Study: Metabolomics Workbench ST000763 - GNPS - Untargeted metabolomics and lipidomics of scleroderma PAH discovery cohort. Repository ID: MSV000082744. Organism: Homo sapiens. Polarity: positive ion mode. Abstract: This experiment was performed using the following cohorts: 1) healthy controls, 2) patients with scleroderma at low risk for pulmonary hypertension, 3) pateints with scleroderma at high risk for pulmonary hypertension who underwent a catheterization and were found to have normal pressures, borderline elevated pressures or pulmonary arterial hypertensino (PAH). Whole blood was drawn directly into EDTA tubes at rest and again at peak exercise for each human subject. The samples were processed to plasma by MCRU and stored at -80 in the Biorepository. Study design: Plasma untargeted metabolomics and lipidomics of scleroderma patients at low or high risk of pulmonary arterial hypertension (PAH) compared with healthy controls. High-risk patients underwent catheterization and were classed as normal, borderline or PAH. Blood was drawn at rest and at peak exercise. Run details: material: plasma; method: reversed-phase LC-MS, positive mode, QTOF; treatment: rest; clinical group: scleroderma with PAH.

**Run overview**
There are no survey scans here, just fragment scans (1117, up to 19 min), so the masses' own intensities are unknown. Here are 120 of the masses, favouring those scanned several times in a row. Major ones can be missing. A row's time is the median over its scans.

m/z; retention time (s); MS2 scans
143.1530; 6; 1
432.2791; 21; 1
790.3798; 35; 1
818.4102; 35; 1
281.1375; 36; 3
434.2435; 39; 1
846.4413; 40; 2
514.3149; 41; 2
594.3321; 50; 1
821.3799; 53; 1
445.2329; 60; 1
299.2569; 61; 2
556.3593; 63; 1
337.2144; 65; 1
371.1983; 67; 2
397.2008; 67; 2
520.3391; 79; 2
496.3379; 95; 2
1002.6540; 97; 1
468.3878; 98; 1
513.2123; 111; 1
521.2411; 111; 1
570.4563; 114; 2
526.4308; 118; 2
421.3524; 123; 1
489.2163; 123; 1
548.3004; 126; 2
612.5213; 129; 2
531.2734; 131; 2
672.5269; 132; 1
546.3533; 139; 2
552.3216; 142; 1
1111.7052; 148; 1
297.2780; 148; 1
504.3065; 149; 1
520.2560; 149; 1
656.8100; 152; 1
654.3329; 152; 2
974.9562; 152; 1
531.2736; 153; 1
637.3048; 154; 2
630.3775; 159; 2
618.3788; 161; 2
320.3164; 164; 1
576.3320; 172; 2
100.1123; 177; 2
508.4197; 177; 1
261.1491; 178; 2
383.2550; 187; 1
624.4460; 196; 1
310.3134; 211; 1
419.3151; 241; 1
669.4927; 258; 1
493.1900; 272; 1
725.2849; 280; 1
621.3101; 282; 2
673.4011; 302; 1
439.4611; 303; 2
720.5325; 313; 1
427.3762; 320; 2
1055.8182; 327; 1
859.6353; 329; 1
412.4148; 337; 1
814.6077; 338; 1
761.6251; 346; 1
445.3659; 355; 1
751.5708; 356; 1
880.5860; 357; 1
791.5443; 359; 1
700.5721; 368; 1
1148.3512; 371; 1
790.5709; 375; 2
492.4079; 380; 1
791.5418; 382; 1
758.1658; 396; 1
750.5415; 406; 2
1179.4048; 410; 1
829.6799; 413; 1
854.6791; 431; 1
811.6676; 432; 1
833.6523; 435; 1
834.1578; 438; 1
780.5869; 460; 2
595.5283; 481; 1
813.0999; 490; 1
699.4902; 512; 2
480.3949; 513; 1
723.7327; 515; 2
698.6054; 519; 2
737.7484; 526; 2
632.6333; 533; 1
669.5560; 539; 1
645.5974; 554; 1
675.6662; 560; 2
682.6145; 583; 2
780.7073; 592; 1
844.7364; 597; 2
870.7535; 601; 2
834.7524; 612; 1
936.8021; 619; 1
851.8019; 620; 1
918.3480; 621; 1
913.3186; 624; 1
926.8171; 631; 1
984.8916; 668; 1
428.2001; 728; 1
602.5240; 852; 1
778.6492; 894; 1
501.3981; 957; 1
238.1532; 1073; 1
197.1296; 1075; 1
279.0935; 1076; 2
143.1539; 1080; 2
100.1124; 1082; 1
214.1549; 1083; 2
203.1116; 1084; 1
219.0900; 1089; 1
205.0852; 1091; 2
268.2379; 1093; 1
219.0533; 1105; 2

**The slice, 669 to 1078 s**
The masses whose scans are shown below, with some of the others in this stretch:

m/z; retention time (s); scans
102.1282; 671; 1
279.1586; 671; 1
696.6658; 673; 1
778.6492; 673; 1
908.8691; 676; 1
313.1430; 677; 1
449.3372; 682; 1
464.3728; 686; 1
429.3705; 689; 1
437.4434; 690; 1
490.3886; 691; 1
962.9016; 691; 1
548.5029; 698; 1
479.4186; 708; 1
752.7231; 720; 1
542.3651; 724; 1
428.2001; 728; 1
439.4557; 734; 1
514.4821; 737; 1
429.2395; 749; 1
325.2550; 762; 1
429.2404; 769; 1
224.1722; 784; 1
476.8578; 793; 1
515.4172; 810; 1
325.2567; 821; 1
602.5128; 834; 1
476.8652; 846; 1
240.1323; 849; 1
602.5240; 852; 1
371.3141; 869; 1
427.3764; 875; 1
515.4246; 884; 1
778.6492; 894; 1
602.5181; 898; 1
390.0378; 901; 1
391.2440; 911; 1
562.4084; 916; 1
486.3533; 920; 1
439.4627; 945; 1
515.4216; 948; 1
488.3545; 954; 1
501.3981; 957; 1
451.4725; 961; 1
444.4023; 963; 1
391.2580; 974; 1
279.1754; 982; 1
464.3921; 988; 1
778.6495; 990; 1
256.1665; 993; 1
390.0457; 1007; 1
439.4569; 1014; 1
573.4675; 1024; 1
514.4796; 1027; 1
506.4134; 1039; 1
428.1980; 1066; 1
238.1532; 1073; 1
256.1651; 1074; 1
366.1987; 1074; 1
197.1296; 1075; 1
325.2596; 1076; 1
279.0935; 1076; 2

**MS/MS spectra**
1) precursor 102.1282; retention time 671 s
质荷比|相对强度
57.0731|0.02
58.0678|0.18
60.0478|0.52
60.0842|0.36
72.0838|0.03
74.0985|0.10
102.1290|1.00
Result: Tentative composition C6H16N+. Some main peaks are unassigned, so the spectrum may be mixed.

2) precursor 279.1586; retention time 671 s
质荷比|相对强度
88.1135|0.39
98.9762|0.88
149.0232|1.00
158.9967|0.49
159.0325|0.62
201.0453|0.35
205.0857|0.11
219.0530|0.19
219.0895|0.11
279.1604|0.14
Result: Probably not a sample metabolite as such: calcium adduct ion, CaC10H27N2O4+. Confidence 0.73.

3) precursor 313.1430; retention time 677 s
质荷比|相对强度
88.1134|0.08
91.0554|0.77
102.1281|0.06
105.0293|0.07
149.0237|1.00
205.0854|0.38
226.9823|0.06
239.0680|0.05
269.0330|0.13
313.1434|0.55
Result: [M+H]+ of C19H20O4; probably Benzyl butyl phthalate, CCCCOC(=O)c1ccccc1C(=O)OCc1ccccc1 or a near isomer. Confidence 0.80. Likely class: Benzene and substituted derivatives. This scan alone may not settle the call.
Annotated peaks: 313.1434 C19H21O4+ precursor | 205.0854 C12H13O3+ (C7H8O lost) | 149.0237 C8H5O3+ (C11H16O lost) | 91.0554 C7H7+

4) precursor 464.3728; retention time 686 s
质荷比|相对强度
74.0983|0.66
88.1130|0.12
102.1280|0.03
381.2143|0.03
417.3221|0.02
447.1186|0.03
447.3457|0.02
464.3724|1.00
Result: Ion formula C28H50NO4+; adduct and structure open. This scan alone may not settle the call.

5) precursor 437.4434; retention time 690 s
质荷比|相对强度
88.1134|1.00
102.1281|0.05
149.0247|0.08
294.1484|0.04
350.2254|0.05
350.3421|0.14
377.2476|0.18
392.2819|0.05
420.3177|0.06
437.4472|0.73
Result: Tentative formulas, best first: C28H57N2O+, score 0.11. Fragments with one fitting formula: 102.1281 C6H16N+, 88.1134 C5H14N+.

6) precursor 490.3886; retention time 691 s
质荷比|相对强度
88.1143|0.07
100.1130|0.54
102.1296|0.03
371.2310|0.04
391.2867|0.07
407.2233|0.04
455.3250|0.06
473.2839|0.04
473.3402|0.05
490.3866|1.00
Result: Tentative composition C30H52NO4+. This scan alone may not settle the call. Confidence 0.69.
Annotated peaks: 490.3866 C30H52NO4+ precursor | 391.2867 C24H39O4+ (C6H13N lost) | 100.1130 C6H14N+

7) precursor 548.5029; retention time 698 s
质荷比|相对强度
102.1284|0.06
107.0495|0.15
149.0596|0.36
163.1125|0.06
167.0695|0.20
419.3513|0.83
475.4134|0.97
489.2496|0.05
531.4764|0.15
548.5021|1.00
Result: [M+NH4]+ of C35H62O3; probably Irganox 1076, CCCCCCCCCCCCCCCCCCOC(=O)CCc1cc(C(C)(C)C)c(O)c(C(C)(C)C)c1 or a near isomer. Confidence 0.87. Likely class: Fatty Acyls.
Annotated peaks: 548.5021 C35H66NO3+ precursor | 531.4764 C35H63O3+ (NH3 lost) | 475.4134 C31H55O3+ (C4H11N lost) | 419.3513 C27H47O3+ (C8H19N lost) | 167.0695 C9H11O3+ | 163.1125 C11H15O+ | 149.0596 C9H9O2+ | 107.0495 C7H7O+
Candidates for C35H62O3 [M+NH4]+, with the chance of each: Irganox 1076, CCCCCCCCCCCCCCCCCCOC(=O)CCc1cc(C(C)(C)C)c(O)c(C(C)(C)C)c1 0.45 | octadecyl 3-(2,3-ditert-butyl-4-hydroxyphenyl)propanoate, CCCCCCCCCCCCCCCCCCOC(=O)CCc1ccc(O)c(C(C)(C)C)c1C(C)(C)C 0.03 | other 0.52

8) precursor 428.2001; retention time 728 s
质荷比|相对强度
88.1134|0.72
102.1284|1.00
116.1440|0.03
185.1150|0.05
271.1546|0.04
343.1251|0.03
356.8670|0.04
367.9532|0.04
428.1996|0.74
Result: Fragments with one fitting formula: 102.1284 C6H16N+, 88.1134 C5H14N+.

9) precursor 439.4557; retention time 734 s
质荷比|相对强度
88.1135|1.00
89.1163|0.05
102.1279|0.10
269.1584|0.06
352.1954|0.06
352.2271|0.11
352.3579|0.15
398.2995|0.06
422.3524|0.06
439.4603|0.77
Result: Fragments with one fitting formula: 102.1279 C6H16N+, 88.1135 C5H14N+.

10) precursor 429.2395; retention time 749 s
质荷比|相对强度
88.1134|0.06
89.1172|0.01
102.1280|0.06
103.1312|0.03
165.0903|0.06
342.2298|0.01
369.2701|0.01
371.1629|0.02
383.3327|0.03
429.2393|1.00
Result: Tentative formulas, best first: C24H33N2O5+, score 0.11. Fragments with one fitting formula: 102.1280 C6H16N+, 88.1134 C5H14N+.

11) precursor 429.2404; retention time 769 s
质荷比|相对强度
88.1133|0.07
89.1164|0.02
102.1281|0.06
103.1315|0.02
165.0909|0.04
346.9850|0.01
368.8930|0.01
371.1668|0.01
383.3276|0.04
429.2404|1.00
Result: Fragments with one fitting formula: 102.1281 C6H16N+, 88.1133 C5H14N+.

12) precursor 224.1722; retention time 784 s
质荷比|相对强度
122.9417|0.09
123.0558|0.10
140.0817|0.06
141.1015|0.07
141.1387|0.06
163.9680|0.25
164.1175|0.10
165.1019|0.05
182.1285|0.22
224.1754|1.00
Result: Fragments with one fitting formula: 141.1387 C8H17N2+.

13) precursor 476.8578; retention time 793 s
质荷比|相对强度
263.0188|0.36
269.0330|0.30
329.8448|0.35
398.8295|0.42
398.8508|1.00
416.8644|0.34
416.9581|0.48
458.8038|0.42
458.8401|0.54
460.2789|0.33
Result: Unassigned.

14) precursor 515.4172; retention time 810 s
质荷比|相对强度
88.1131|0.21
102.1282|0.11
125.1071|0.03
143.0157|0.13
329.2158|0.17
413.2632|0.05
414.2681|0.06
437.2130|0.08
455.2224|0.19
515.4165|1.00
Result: Fragments with one fitting formula: 102.1282 C6H16N+, 88.1131 C5H14N+.

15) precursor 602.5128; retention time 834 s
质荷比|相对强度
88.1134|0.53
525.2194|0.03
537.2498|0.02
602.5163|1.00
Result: Tentative formulas, best first: C38H68NO4+, score 0.44. Fragments with one fitting formula: 88.1134 C5H14N+.

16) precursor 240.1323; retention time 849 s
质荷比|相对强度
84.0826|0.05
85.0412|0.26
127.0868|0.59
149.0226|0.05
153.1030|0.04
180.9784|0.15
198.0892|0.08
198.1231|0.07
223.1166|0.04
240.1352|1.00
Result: Mass differences fit C2H2O to 198.1231.

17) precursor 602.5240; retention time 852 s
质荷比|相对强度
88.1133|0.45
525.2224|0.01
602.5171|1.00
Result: Tentative formulas, best first: C37H68N3O3+, score 0.31. Fragments with one fitting formula: 88.1133 C5H14N+.

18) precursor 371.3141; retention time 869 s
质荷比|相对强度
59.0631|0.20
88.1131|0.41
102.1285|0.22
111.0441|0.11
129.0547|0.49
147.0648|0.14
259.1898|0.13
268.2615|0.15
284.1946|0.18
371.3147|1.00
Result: Tentative composition C22H43O4+. This scan alone may not settle the call.

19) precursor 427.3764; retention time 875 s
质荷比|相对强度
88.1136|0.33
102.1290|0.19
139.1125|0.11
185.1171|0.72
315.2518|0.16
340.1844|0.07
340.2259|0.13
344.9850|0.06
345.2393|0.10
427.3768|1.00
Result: Ion C26H51O4+, likely [M+H]+ of C26H50O4; structure open. Confidence 0.94. Likely class: Fatty Acyls.
Annotated peaks: 427.3768 C26H51O4+ precursor | 315.2518 C18H35O4+ (C8H16 lost) | 185.1171 C10H17O3+ | 139.1125 C9H15O+

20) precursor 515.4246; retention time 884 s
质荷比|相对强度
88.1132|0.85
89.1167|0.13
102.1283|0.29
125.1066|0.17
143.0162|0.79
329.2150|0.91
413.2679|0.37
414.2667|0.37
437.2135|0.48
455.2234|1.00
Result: Fragments with one fitting formula: 102.1283 C6H16N+, 88.1132 C5H14N+.

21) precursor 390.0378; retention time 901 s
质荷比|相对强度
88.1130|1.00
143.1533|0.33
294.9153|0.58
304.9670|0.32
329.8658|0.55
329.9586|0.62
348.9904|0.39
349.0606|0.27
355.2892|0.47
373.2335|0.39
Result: Fragments with one fitting formula: 143.1533 C8H19N2+, 88.1130 C5H14N+.

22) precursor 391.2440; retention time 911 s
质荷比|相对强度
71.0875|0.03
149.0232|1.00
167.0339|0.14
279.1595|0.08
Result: Tentative formulas, best first: C23H35O5+, score 0.11.

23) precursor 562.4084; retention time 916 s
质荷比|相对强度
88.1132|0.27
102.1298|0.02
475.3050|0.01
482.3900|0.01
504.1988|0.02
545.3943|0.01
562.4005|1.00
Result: Tentative formulas, best first: C33H56NO6+, score 0.25. Fragments with one fitting formula: 88.1132 C5H14N+.

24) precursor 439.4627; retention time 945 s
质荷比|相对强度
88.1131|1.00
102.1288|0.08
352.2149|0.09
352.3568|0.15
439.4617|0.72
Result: Tentative composition C28H59N2O+. Confidence 0.77.
Annotated peaks: 439.4617 C28H59N2O+ precursor | 352.3568 C23H46NO+ (C5H13N lost) | 102.1288 C6H16N+ | 88.1131 C5H14N+

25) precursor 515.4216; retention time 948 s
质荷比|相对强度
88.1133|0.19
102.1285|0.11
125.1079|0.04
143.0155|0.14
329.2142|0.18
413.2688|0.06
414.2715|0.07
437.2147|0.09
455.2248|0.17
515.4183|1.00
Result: Fragments with one fitting formula: 125.1079 C7H13N2+, 102.1285 C6H16N+, 88.1133 C5H14N+.

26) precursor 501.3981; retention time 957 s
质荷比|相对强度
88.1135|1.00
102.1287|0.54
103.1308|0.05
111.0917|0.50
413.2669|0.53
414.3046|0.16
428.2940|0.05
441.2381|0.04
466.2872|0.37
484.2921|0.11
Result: Fragments with one fitting formula: 111.0917 C6H11N2+, 102.1287 C6H16N+, 88.1135 C5H14N+.

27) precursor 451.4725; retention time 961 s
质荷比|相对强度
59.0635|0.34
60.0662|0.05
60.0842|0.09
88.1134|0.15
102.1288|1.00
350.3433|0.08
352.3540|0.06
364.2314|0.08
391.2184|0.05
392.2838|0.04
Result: Fragments with one fitting formula: 102.1288 C6H16N+, 88.1134 C5H14N+.

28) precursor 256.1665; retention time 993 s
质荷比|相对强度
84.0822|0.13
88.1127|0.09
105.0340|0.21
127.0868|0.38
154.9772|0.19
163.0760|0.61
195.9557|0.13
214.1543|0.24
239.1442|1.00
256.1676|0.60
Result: Tentative composition C12H22N3O3+. Confidence 0.87.
Annotated peaks: 256.1676 C12H22N3O3+ precursor | 214.1543 C10H20N3O2+ (C2H2O lost) | 163.0760 C10H11O2+ | 127.0868 C6H11N2O+ (C6H11NO2 lost) | 105.0340 C7H5O+ | 88.1127 C5H14N+ (C7H8N2O3 lost) | 84.0822 C5H10N+ (C7H12N2O3 lost)

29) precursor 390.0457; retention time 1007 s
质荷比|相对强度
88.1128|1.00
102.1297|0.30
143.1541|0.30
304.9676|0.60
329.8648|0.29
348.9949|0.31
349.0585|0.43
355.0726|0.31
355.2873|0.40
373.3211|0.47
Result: Fragments with one fitting formula: 143.1541 C8H19N2+, 88.1128 C5H14N+.

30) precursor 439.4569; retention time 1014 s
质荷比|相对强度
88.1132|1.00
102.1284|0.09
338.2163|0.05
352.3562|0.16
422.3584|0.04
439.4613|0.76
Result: Fragments with one fitting formula: 102.1284 C6H16N+, 88.1132 C5H14N+.

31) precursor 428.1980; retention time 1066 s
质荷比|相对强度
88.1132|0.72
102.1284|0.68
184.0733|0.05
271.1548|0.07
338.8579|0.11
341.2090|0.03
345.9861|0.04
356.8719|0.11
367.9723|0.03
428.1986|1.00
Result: Fragments with one fitting formula: 102.1284 C6H16N+, 88.1132 C5H14N+.

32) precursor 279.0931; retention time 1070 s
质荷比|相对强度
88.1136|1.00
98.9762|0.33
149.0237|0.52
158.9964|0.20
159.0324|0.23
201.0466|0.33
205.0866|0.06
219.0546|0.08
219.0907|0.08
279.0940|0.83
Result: Ion formula C18H16OP+; adduct and structure open. Some main peaks are unassigned, so the spectrum may be mixed.

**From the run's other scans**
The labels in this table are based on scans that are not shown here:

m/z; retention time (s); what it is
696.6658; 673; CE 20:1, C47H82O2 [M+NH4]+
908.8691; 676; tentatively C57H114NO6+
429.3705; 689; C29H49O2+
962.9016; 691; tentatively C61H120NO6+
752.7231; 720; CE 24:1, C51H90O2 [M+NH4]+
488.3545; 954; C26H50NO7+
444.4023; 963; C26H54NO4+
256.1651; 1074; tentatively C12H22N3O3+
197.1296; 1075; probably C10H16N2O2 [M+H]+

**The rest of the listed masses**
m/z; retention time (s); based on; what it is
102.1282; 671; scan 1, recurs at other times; tentatively C6H16N+ (the spectrum may be mixed) (perhaps background, or a peak's tail)
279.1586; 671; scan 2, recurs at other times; probably a calcium adduct ion (perhaps background, or a peak's tail)
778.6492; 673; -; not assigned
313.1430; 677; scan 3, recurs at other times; likely Benzyl butyl phthalate or an isomer, C19H20O4 [M+H]+, usually a lab contaminant (perhaps background, or a peak's tail)
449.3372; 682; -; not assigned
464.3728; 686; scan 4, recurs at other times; probably C28H50NO4+ (perhaps background, or a peak's tail)
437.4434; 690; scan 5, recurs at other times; not assigned (perhaps background, or a peak's tail)
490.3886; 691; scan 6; tentatively C30H52NO4+
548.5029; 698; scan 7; likely Irganox 1076 or an isomer, C35H62O3 [M+NH4]+, usually a lab contaminant
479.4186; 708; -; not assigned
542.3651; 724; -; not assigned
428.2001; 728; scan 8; not assigned
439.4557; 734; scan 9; not assigned
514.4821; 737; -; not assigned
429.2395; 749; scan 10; not assigned
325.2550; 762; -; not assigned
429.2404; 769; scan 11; not assigned
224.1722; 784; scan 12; not assigned
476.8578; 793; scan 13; not assigned
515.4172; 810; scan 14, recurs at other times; not assigned (perhaps background, or a peak's tail)
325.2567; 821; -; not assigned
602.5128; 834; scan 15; not assigned
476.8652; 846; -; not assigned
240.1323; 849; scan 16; not assigned
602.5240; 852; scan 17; not assigned
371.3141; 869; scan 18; tentatively C22H43O4+
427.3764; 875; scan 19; probably C26H50O4 [M+H]+
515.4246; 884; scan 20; not assigned
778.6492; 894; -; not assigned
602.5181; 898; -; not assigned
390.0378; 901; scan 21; not assigned
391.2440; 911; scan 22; not assigned
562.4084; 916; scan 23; not assigned
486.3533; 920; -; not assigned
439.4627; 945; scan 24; tentatively C28H59N2O+
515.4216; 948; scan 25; not assigned
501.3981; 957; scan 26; not assigned
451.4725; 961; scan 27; not assigned
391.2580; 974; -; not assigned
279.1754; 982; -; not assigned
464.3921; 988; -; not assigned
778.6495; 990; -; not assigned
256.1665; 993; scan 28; tentatively C12H22N3O3+
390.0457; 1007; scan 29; not assigned
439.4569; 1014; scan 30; not assigned
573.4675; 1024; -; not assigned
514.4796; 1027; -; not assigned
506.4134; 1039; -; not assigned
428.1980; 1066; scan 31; not assigned
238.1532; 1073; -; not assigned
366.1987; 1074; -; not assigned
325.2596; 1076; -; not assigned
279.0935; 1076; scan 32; probably C18H16OP+ (the spectrum may be mixed)